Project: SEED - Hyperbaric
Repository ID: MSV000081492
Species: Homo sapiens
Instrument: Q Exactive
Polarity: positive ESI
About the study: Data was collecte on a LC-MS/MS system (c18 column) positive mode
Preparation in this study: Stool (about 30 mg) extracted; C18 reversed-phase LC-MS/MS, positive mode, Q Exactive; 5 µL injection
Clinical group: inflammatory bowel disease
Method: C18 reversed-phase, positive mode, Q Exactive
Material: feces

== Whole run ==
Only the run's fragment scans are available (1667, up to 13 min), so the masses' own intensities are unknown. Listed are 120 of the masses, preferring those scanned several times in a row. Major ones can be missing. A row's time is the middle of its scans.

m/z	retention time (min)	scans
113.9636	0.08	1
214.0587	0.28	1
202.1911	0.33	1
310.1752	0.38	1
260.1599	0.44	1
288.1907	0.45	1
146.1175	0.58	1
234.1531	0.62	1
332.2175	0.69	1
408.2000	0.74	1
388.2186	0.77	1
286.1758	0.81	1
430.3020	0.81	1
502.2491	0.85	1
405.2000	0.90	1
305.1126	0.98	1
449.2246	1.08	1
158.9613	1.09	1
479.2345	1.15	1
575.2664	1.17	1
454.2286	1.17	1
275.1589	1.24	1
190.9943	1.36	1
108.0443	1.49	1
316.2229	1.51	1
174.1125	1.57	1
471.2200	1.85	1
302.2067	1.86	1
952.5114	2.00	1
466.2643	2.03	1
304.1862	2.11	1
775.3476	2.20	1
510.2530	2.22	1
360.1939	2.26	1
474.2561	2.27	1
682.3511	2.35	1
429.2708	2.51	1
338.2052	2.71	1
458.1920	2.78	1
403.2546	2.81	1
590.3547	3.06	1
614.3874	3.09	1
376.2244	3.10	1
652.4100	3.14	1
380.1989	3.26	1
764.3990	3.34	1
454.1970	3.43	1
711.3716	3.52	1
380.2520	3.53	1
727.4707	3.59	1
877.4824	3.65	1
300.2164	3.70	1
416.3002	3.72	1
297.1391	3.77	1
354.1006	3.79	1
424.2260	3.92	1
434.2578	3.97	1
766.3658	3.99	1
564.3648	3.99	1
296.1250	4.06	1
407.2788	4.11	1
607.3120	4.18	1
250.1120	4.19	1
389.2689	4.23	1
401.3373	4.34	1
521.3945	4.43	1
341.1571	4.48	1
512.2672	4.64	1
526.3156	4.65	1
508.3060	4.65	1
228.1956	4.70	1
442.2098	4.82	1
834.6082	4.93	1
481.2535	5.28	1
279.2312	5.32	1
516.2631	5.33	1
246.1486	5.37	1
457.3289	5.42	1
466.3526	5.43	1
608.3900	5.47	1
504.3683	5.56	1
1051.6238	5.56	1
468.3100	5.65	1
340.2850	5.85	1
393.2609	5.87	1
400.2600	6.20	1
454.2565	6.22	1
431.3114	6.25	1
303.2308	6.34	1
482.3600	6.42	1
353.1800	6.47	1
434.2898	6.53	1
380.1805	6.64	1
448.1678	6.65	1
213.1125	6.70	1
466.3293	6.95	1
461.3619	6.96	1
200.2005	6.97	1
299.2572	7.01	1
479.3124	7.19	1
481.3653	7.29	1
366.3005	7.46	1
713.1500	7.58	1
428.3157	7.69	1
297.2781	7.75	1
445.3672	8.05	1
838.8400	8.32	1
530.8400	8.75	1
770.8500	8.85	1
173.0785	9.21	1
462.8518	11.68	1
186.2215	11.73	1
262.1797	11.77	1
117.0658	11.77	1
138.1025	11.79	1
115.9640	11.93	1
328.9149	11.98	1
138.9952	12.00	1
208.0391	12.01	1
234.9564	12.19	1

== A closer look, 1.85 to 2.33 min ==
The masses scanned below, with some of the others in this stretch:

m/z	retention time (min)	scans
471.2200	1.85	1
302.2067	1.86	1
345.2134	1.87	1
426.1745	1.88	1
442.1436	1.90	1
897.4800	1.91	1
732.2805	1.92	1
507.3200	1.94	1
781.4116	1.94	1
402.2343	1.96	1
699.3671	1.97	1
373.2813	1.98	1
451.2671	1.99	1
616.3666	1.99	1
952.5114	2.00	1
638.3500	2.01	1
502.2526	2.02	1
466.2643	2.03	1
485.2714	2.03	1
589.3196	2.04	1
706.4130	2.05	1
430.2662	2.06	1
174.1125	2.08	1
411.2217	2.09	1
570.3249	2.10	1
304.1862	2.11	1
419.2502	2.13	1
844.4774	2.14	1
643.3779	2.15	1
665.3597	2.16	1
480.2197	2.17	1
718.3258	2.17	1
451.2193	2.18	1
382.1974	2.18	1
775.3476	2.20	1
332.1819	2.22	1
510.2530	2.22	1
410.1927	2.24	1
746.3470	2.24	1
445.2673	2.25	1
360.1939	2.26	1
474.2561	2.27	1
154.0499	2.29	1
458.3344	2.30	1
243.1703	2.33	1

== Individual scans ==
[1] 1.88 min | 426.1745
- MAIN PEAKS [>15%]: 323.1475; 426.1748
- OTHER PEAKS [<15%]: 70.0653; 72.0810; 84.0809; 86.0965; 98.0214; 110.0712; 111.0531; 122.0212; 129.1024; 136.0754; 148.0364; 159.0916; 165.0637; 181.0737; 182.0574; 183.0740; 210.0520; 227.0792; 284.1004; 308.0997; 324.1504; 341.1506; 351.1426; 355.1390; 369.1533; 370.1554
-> Likely formula C19H25N5O5 ([M+Na]+, ion C19H25N5NaO5+). Likely class: Polypeptides.
Candidates for C19H25N5O5 [M+Na]+, with the chance of each:
  CC(N)C(=O)NC(C)C(=O)NC(Cc1c[nH]c2ccccc12)C(=O)NCC(=O)O (in silico) 0.21
  not listed 0.79
Peak assignments:
  70.0653 C4H8N+
  72.0810 C4H10N+
  86.0965 C5H12N+
  110.0712 C5H8N3+
  122.0212 C4H5NNaO2+
  159.0916 C10H11N2+
  181.0737 C10H10N2Na+
  183.0740 C6H12N2NaO3+
  227.0792 C11H12N2NaO2+ (C8H13N3O3 lost)
  284.1004 C13H15N3NaO3+ (C6H10N2O2 lost)
  323.1475 C16H20N4NaO2+ (C3H5NO3 lost)
  351.1426 C17H20N4NaO3+ (C2H5NO2 lost)
  369.1533 C17H22N4NaO4+ (C2H3NO lost)
  426.1748 C19H25N5NaO5+ precursor

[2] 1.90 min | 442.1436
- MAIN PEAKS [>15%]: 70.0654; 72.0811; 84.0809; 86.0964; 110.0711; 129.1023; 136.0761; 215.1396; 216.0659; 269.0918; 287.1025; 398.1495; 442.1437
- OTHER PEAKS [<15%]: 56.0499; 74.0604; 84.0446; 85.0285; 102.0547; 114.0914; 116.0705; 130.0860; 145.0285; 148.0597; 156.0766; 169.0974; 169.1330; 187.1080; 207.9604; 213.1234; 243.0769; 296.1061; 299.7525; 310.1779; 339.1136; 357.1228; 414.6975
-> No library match. Formula candidates: C22H24N3O5S+ 0.12. Small ions: 169.0974 C8H13N2O2+, 156.0766 C6H10N3O2+, 136.0761 C8H10NO+, 130.0860 C6H12NO2+, 129.1023 C6H13N2O+, 116.0705 C5H10NO2+, 114.0914 C6H12NO+, 110.0711 C5H8N3+, 102.0547 C4H8NO2+, 86.0964 C5H12N+, 85.0285 C4H5O2+, 84.0809 C5H10N+, 84.0446 C4H6NO+, 74.0604 C3H8NO+, 72.0811 C4H10N+, 70.0654 C4H8N+, 56.0499 C3H6N+. Commonly read as 136.0761 (tyrosine immonium), 110.0711 (histidine immonium), 86.0964 (leucine or isoleucine immonium), though other structures fit.

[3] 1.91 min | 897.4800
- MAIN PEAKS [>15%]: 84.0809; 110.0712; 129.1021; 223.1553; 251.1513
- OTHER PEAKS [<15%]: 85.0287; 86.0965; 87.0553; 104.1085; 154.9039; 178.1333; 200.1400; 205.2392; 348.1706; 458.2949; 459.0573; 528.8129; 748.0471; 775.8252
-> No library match. No confident formula. Small ions: 129.1021 C6H13N2O+, 110.0712 C5H8N3+, 87.0553 C3H7N2O+, 86.0965 C5H12N+, 85.0287 C4H5O2+, 84.0809 C5H10N+. Commonly read as 110.0712 (histidine immonium), 84.0809 (lysine or pipecolate immonium), though other structures fit.

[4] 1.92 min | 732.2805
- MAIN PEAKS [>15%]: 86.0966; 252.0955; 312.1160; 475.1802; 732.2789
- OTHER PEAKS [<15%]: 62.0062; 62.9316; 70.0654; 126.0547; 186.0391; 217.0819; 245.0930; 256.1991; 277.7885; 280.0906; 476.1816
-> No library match. No confident formula. Small ions: 86.0966 C5H12N+, 70.0654 C4H8N+. Commonly read as 86.0966 (leucine or isoleucine immonium), though other structures fit.

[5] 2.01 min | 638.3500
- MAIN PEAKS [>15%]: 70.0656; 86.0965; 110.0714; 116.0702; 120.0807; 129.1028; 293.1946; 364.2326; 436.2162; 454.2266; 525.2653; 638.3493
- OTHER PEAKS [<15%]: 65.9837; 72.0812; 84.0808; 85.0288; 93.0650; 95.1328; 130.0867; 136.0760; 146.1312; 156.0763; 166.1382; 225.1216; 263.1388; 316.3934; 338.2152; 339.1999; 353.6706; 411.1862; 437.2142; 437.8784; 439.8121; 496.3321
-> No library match. No confident formula. Small ions: 156.0763 C6H10N3O2+, 136.0760 C8H10NO+, 130.0867 C6H12NO2+, 129.1028 C6H13N2O+, 120.0807 C8H10N+, 116.0702 C5H10NO2+, 110.0714 C5H8N3+, 86.0965 C5H12N+, 85.0288 C4H5O2+, 84.0808 C5H10N+, 72.0812 C4H10N+, 70.0656 C4H8N+. Commonly read as 136.0760 (tyrosine immonium), 120.0807 (phenylalanine immonium), 110.0714 (histidine immonium), though other structures fit.

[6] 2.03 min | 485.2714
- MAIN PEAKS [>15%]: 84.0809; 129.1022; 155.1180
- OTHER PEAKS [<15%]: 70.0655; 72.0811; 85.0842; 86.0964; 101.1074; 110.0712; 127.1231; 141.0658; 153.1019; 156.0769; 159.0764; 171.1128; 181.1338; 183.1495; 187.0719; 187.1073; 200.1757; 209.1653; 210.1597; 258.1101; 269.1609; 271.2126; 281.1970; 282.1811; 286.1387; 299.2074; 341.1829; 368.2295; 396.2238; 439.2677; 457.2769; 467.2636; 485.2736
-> Best ion formula, uncertain: C21H37N6O7+. This spectrum alone may not be enough to confirm it.
Peak assignments:
  70.0655 C4H8N+
  72.0811 C4H10N+
  84.0809 C5H10N+
  129.1022 C6H13N2O+
  155.1180 C8H15N2O+
  183.1495 C10H19N2O+
  200.1757 C10H22N3O+
  271.2126 C13H27N4O2+
  299.2074 C14H27N4O3+ (C7H10N2O4 lost)
  368.2295 C17H30N5O4+ (C4H7NO3 lost)
  457.2769 C20H37N6O6+ (CO lost)
  485.2736 C21H37N6O7+ precursor

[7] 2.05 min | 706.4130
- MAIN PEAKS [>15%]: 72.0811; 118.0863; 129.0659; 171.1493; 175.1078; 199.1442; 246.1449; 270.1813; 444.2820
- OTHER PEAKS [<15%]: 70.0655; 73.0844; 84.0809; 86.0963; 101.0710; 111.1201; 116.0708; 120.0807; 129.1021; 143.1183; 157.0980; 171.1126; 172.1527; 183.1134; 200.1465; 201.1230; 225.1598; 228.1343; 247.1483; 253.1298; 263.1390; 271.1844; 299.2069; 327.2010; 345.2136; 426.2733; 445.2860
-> Best ion formula, uncertain: C34H56N7O9+.
Peak assignments:
  72.0811 C4H10N+
  101.0710 C4H9N2O+
  116.0708 C5H10NO2+
  118.0863 C5H12NO2+
  120.0807 C8H10N+
  129.0659 C5H9N2O2+
  129.1021 C6H13N2O+
  171.1126 C8H15N2O2+
  171.1493 C9H19N2O+
  175.1078 C7H15N2O3+
  199.1442 C10H19N2O2+
  201.1230 C9H17N2O3+
  228.1343 C10H18N3O3+
  246.1449 C10H20N3O4+
  263.1390 C14H19N2O3+
  270.1813 C13H24N3O3+
  327.2010 C14H31O8+
  444.2820 C20H38N5O6+

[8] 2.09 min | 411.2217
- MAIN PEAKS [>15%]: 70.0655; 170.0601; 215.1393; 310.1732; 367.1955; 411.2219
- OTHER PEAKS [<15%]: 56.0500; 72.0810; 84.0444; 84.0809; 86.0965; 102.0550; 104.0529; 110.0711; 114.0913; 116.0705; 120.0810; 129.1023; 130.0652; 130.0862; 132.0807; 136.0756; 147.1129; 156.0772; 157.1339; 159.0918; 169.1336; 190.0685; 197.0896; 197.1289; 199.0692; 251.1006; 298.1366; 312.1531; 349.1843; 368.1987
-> Best ion formula, uncertain: C17H32N4NaO6+.
Peak assignments:
  70.0655 C4H8N+
  72.0810 C4H10N+
  84.0444 C4H6NO+
  84.0809 C5H10N+
  86.0965 C5H12N+
  102.0550 C4H8NO2+
  110.0711 C5H8N3+
  114.0913 C6H12NO+
  116.0705 C5H10NO2+
  120.0810 C8H10N+
  129.1023 C6H13N2O+
  130.0652 C9H8N+
  130.0862 C6H12NO2+
  132.0807 C9H10N+
  136.0756 C8H10NO+
  147.1129 C6H15N2O2+
  156.0772 C6H10N3O2+
  159.0918 C10H11N2+
  169.1336 C9H17N2O+
  170.0601 C11H8NO+
  190.0685 C5H13NNaO5+
  197.0896 C7H14N2NaO3+
  197.1289 C10H17N2O2+
  199.0692 C6H12N2NaO4+
  215.1393 C10H19N2O3+ (C7H13N2NaO3 lost)
  251.1006 C10H16N2NaO4+ (C7H16N2O2 lost)
  298.1366 C11H21N3NaO5+ (C6H11NO lost)
  310.1732 C13H25N3NaO4+ (C4H7NO2 lost)
  312.1531 C12H23N3NaO5+ (C5H9NO lost)
  349.1843 C15H26N4NaO4+ (C2H6O2 lost)
  367.1955 C15H28N4NaO5+ (C2H4O lost)
  411.2219 C17H32N4NaO6+ precursor

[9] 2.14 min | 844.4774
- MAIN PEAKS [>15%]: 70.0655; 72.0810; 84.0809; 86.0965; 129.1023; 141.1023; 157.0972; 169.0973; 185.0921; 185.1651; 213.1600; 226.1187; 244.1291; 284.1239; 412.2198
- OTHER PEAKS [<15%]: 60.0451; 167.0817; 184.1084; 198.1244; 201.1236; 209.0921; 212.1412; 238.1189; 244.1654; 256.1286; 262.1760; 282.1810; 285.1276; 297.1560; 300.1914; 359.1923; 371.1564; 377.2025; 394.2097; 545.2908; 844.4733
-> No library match. No confident formula. Small ions: 169.0973 C8H13N2O2+, 157.0972 C7H13N2O2+, 141.1023 C7H13N2O+, 129.1023 C6H13N2O+, 86.0965 C5H12N+, 84.0809 C5H10N+, 72.0810 C4H10N+, 70.0655 C4H8N+. Commonly read as 86.0965 (leucine or isoleucine immonium), 84.0809 (lysine or pipecolate immonium), 70.0655 (proline immonium), though other structures fit.

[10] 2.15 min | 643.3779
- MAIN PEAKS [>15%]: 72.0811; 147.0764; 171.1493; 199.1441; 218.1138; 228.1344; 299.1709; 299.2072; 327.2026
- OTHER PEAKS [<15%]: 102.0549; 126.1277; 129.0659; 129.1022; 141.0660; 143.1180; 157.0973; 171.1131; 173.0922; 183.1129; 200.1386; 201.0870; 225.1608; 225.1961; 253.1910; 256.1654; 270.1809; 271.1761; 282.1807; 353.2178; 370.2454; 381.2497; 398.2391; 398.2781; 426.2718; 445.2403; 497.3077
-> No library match. No confident formula. Small ions: 173.0922 C7H13N2O3+, 171.1493 C9H19N2O+, 171.1131 C8H15N2O2+, 157.0973 C7H13N2O2+, 147.0764 C5H11N2O3+, 143.1180 C7H15N2O+, 141.0660 C6H9N2O2+, 129.1022 C6H13N2O+, 72.0811 C4H10N+.

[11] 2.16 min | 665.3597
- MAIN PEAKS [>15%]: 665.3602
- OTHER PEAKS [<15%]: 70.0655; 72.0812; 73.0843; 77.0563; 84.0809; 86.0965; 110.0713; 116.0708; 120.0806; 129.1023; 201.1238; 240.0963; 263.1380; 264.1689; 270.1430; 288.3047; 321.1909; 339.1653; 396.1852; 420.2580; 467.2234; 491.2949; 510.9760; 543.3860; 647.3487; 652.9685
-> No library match. No confident formula. Small ions: 129.1023 C6H13N2O+, 120.0806 C8H10N+, 116.0708 C5H10NO2+, 110.0713 C5H8N3+, 86.0965 C5H12N+, 84.0809 C5H10N+, 72.0812 C4H10N+, 70.0655 C4H8N+. Commonly read as 120.0806 (phenylalanine immonium), 86.0965 (leucine or isoleucine immonium), 70.0655 (proline immonium), though other structures fit.

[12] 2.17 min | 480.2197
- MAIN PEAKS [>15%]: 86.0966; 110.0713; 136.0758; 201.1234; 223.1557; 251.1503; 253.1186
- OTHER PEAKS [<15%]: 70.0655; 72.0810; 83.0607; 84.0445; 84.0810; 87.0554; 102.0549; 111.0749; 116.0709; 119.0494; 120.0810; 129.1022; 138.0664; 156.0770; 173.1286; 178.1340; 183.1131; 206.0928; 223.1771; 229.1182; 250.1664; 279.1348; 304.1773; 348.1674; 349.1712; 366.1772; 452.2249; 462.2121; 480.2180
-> Best ion formula, uncertain: C20H30N7O7+.
Peak assignments:
  70.0655 C4H8N+
  72.0810 C4H10N+
  84.0810 C5H10N+
  86.0966 C5H12N+
  110.0713 C5H8N3+
  120.0810 C8H10N+
  129.1022 C6H13N2O+
  136.0758 C8H10NO+
  138.0664 C6H8N3O+
  178.1340 C10H16N3+
  201.1234 C9H17N2O3+
  223.1557 C11H19N4O+
  229.1182 C10H17N2O4+
  250.1664 C12H20N5O+
  251.1503 C12H19N4O2+
  304.1773 C15H22N5O2+ (C5H8N2O5 lost)
  348.1674 C16H22N5O4+ (C4H8N2O3 lost)
  480.2180 C20H30N7O7+ precursor

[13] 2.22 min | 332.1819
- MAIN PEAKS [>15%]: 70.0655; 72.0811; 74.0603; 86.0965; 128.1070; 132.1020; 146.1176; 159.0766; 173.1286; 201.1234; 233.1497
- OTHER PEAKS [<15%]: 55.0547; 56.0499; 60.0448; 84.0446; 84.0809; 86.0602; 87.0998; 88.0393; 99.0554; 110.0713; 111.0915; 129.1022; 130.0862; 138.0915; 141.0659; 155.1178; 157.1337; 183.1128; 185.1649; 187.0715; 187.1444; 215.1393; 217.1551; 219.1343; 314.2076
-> Best ion formula, uncertain: C14H26N3O6+.
Peak assignments:
  60.0448 C2H6NO+
  70.0655 C4H8N+
  72.0811 C4H10N+
  74.0603 C3H8NO+
  84.0446 C4H6NO+
  84.0809 C5H10N+
  86.0965 C5H12N+
  88.0393 C3H6NO2+
  99.0554 C4H7N2O+
  110.0713 C5H8N3+
  128.1070 C7H14NO+
  129.1022 C6H13N2O+
  132.1020 C6H14NO2+
  138.0915 C8H12NO+ (C6H14N2O5 lost)
  141.0659 C6H9N2O2+ (C8H17NO4 lost)
  146.1176 C7H16NO2+ (C7H10N2O4 lost)
  155.1178 C8H15N2O+ (C6H11NO5 lost)
  157.1337 C8H17N2O+ (C6H9NO5 lost)
  159.0766 C6H11N2O3+ (C8H15NO3 lost)
  173.1286 C8H17N2O2+ (C6H9NO4 lost)
  187.0715 C7H11N2O4+ (C7H15NO2 lost)
  187.1444 C9H19N2O2+ (C5H7NO4 lost)
  201.1234 C9H17N2O3+ (C5H9NO3 lost)
  215.1393 C10H19N2O3+ (C4H7NO3 lost)
  217.1551 C10H21N2O3+ (C4H5NO3 lost)
  219.1343 C9H19N2O4+ (C5H7NO2 lost)
  233.1497 C10H21N2O4+ (C4H5NO2 lost)

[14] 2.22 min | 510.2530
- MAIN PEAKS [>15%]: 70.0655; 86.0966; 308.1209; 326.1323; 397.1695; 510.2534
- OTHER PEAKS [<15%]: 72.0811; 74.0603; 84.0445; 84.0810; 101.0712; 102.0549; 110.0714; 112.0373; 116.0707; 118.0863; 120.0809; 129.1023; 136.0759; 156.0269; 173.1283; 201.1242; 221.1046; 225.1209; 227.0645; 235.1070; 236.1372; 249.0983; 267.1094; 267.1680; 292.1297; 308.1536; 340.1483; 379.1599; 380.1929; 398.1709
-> Likely formula C21H37N5O8 ([M+Na]+, ion C21H37N5NaO8+). Another ion of the same compound would help confirm this.
Peak assignments:
  70.0655 C4H8N+
  72.0811 C4H10N+
  84.0445 C4H6NO+
  84.0810 C5H10N+
  86.0966 C5H12N+
  110.0714 C5H8N3+
  116.0707 C5H10NO2+
  118.0863 C5H12NO2+
  120.0809 C8H10N+
  129.1023 C6H13N2O+
  136.0759 C8H10NO+
  156.0269 C4H7NNaO4+
  225.1209 C9H18N2NaO3+
  227.0645 C7H12N2NaO5+
  236.1372 C10H19N3NaO2+
  249.0983 C11H13N4O3+
  267.1680 C12H24N2NaO3+
  292.1297 C14H18N3O4+
  326.1323 C12H21N3NaO6+ (C9H16N2O2 lost)
  397.1695 C15H26N4NaO7+ (C6H11NO lost)
  510.2534 C21H37N5NaO8+ precursor

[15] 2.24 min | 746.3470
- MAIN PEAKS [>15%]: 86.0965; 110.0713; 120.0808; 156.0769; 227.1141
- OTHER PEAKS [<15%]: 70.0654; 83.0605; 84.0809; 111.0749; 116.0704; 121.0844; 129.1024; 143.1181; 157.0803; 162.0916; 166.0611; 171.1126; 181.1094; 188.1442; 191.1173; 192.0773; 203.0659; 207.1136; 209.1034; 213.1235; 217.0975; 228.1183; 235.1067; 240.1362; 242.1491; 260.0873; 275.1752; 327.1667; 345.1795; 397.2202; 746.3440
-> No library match. No confident formula. Small ions: 156.0769 C6H10N3O2+, 120.0808 C8H10N+, 110.0713 C5H8N3+, 86.0965 C5H12N+, 70.0654 C4H8N+. Commonly read as 120.0808 (phenylalanine immonium), 110.0713 (histidine immonium), 86.0965 (leucine or isoleucine immonium), though other structures fit.

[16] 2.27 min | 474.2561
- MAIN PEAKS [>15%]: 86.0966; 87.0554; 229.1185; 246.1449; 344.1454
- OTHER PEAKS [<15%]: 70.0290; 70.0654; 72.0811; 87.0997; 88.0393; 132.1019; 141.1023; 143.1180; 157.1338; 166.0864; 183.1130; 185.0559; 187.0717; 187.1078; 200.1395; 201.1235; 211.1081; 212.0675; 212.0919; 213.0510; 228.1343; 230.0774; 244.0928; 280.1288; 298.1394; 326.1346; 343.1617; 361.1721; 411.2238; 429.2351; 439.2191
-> Likely formula C20H35N5O8 ([M+H]+, ion C20H36N5O8+).
Peak assignments:
  86.0966 C5H12N+
  87.0554 C3H7N2O+
  88.0393 C3H6NO2+
  132.1019 C6H14NO2+
  141.1023 C7H13N2O+
  166.0864 C9H12NO2+
  183.1130 C9H15N2O2+
  187.1078 C8H15N2O3+
  200.1395 C9H18N3O2+
  201.1235 C9H17N2O3+
  212.0919 C10H14NO4+
  228.1343 C10H18N3O3+
  229.1185 C10H17N2O4+
  230.0774 C8H12N3O5+
  246.1449 C10H20N3O4+
  298.1394 C13H20N3O5+ (C7H16N2O3 lost)
  343.1617 C14H23N4O6+ (C6H13NO2 lost)
  344.1454 C14H22N3O7+ (C6H14N2O lost)

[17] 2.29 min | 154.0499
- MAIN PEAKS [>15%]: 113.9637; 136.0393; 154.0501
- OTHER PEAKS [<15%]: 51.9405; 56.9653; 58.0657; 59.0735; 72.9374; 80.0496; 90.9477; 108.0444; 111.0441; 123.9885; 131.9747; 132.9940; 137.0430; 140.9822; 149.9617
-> Likely formula C7H7NO3 ([M+H]+, ion C7H8NO3+).
Candidates for C7H7NO3 [M+H]+, with the chance of each:
  5-Aminosalicylic acid, Nc1ccc(O)c(C(=O)O)c1 0.21
  Iso-maleimycin, O=C1NC(=O)C2=C1CC(O)C2 0.06
  2-Amino-5-hydroxybenzoic acid, Nc1ccc(O)cc1C(=O)O 0.06
  3-Hydroxyanthranilic acid, Nc1c(O)cccc1C(=O)O 0.06
  not listed 0.61
Peak assignments:
  80.0496 C5H6N+ (C2H2O3 lost)
  108.0444 C6H6NO+ (CH2O2 lost)
  136.0393 C7H6NO2+ (H2O lost)
  154.0501 C7H8NO3+ precursor

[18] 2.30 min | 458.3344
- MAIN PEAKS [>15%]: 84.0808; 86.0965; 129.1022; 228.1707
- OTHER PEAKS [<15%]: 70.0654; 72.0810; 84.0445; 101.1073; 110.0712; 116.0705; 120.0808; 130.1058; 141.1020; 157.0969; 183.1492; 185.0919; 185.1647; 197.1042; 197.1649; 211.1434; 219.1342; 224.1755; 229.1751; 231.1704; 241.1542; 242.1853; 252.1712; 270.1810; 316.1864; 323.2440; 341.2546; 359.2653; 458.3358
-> Likely formula C22H43N5O5 ([M+H]+, ion C22H44N5O5+).
Candidates for C22H43N5O5 [M+H]+, with the chance of each:
  CC(C)CC(NC(=O)C(NC(=O)C(NC(=O)C(N)CCCCN)C(C)C)C(C)C)C(=O)O (in silico) 0.06
  CCC(C)C(NC(=O)C(NC(=O)C(NC(=O)C(N)CCCCN)C(C)C)C(C)C)C(=O)O (in silico) 0.05
  not listed 0.89
Peak assignments:
  70.0654 C4H8N+
  72.0810 C4H10N+
  84.0808 C5H10N+
  86.0965 C5H12N+
  129.1022 C6H13N2O+
  183.1492 C10H19N2O+
  228.1707 C11H22N3O2+
  231.1704 C11H23N2O3+
  270.1810 C13H24N3O3+ (C9H20N2O2 lost)
  341.2546 C17H33N4O3+ (C5H11NO2 lost)
  458.3358 C22H44N5O5+ precursor

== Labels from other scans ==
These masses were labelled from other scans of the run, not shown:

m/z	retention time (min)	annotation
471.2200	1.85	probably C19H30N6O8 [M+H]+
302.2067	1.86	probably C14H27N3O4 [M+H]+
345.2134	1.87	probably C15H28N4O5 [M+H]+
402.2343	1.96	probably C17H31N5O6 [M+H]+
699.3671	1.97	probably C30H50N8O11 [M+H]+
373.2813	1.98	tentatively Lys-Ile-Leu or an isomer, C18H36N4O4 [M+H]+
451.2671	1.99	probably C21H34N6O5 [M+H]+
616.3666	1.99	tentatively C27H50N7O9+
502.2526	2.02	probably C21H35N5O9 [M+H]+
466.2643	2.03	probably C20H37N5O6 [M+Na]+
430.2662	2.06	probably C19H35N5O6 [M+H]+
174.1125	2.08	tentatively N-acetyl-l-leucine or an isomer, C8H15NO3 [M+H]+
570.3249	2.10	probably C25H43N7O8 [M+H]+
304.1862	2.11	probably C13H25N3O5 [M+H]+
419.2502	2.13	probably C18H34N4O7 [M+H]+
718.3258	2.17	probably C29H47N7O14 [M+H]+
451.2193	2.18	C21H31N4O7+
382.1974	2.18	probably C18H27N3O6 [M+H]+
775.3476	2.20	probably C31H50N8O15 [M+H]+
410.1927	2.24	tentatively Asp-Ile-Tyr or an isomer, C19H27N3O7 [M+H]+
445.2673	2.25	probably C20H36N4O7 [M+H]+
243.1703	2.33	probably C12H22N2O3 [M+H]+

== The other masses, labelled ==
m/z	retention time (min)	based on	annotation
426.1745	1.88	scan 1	probably C19H25N5O5 [M+Na]+
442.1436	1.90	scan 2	unknown
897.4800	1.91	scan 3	unknown
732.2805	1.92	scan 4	unknown
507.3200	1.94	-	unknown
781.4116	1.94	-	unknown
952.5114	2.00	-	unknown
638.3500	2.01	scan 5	unknown
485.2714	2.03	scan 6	tentatively C21H37N6O7+
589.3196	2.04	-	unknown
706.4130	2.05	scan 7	tentatively C34H56N7O9+
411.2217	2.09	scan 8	tentatively C17H32N4NaO6+
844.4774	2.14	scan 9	unknown
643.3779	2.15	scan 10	unknown
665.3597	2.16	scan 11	unknown
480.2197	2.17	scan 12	tentatively C20H30N7O7+
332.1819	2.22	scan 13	tentatively C14H26N3O6+
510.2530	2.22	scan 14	probably C21H37N5O8 [M+Na]+
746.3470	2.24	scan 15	unknown
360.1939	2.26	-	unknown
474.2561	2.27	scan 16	probably C20H35N5O8 [M+H]+
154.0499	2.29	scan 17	probably C7H7NO3 [M+H]+
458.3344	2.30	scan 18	probably C22H43N5O5 [M+H]+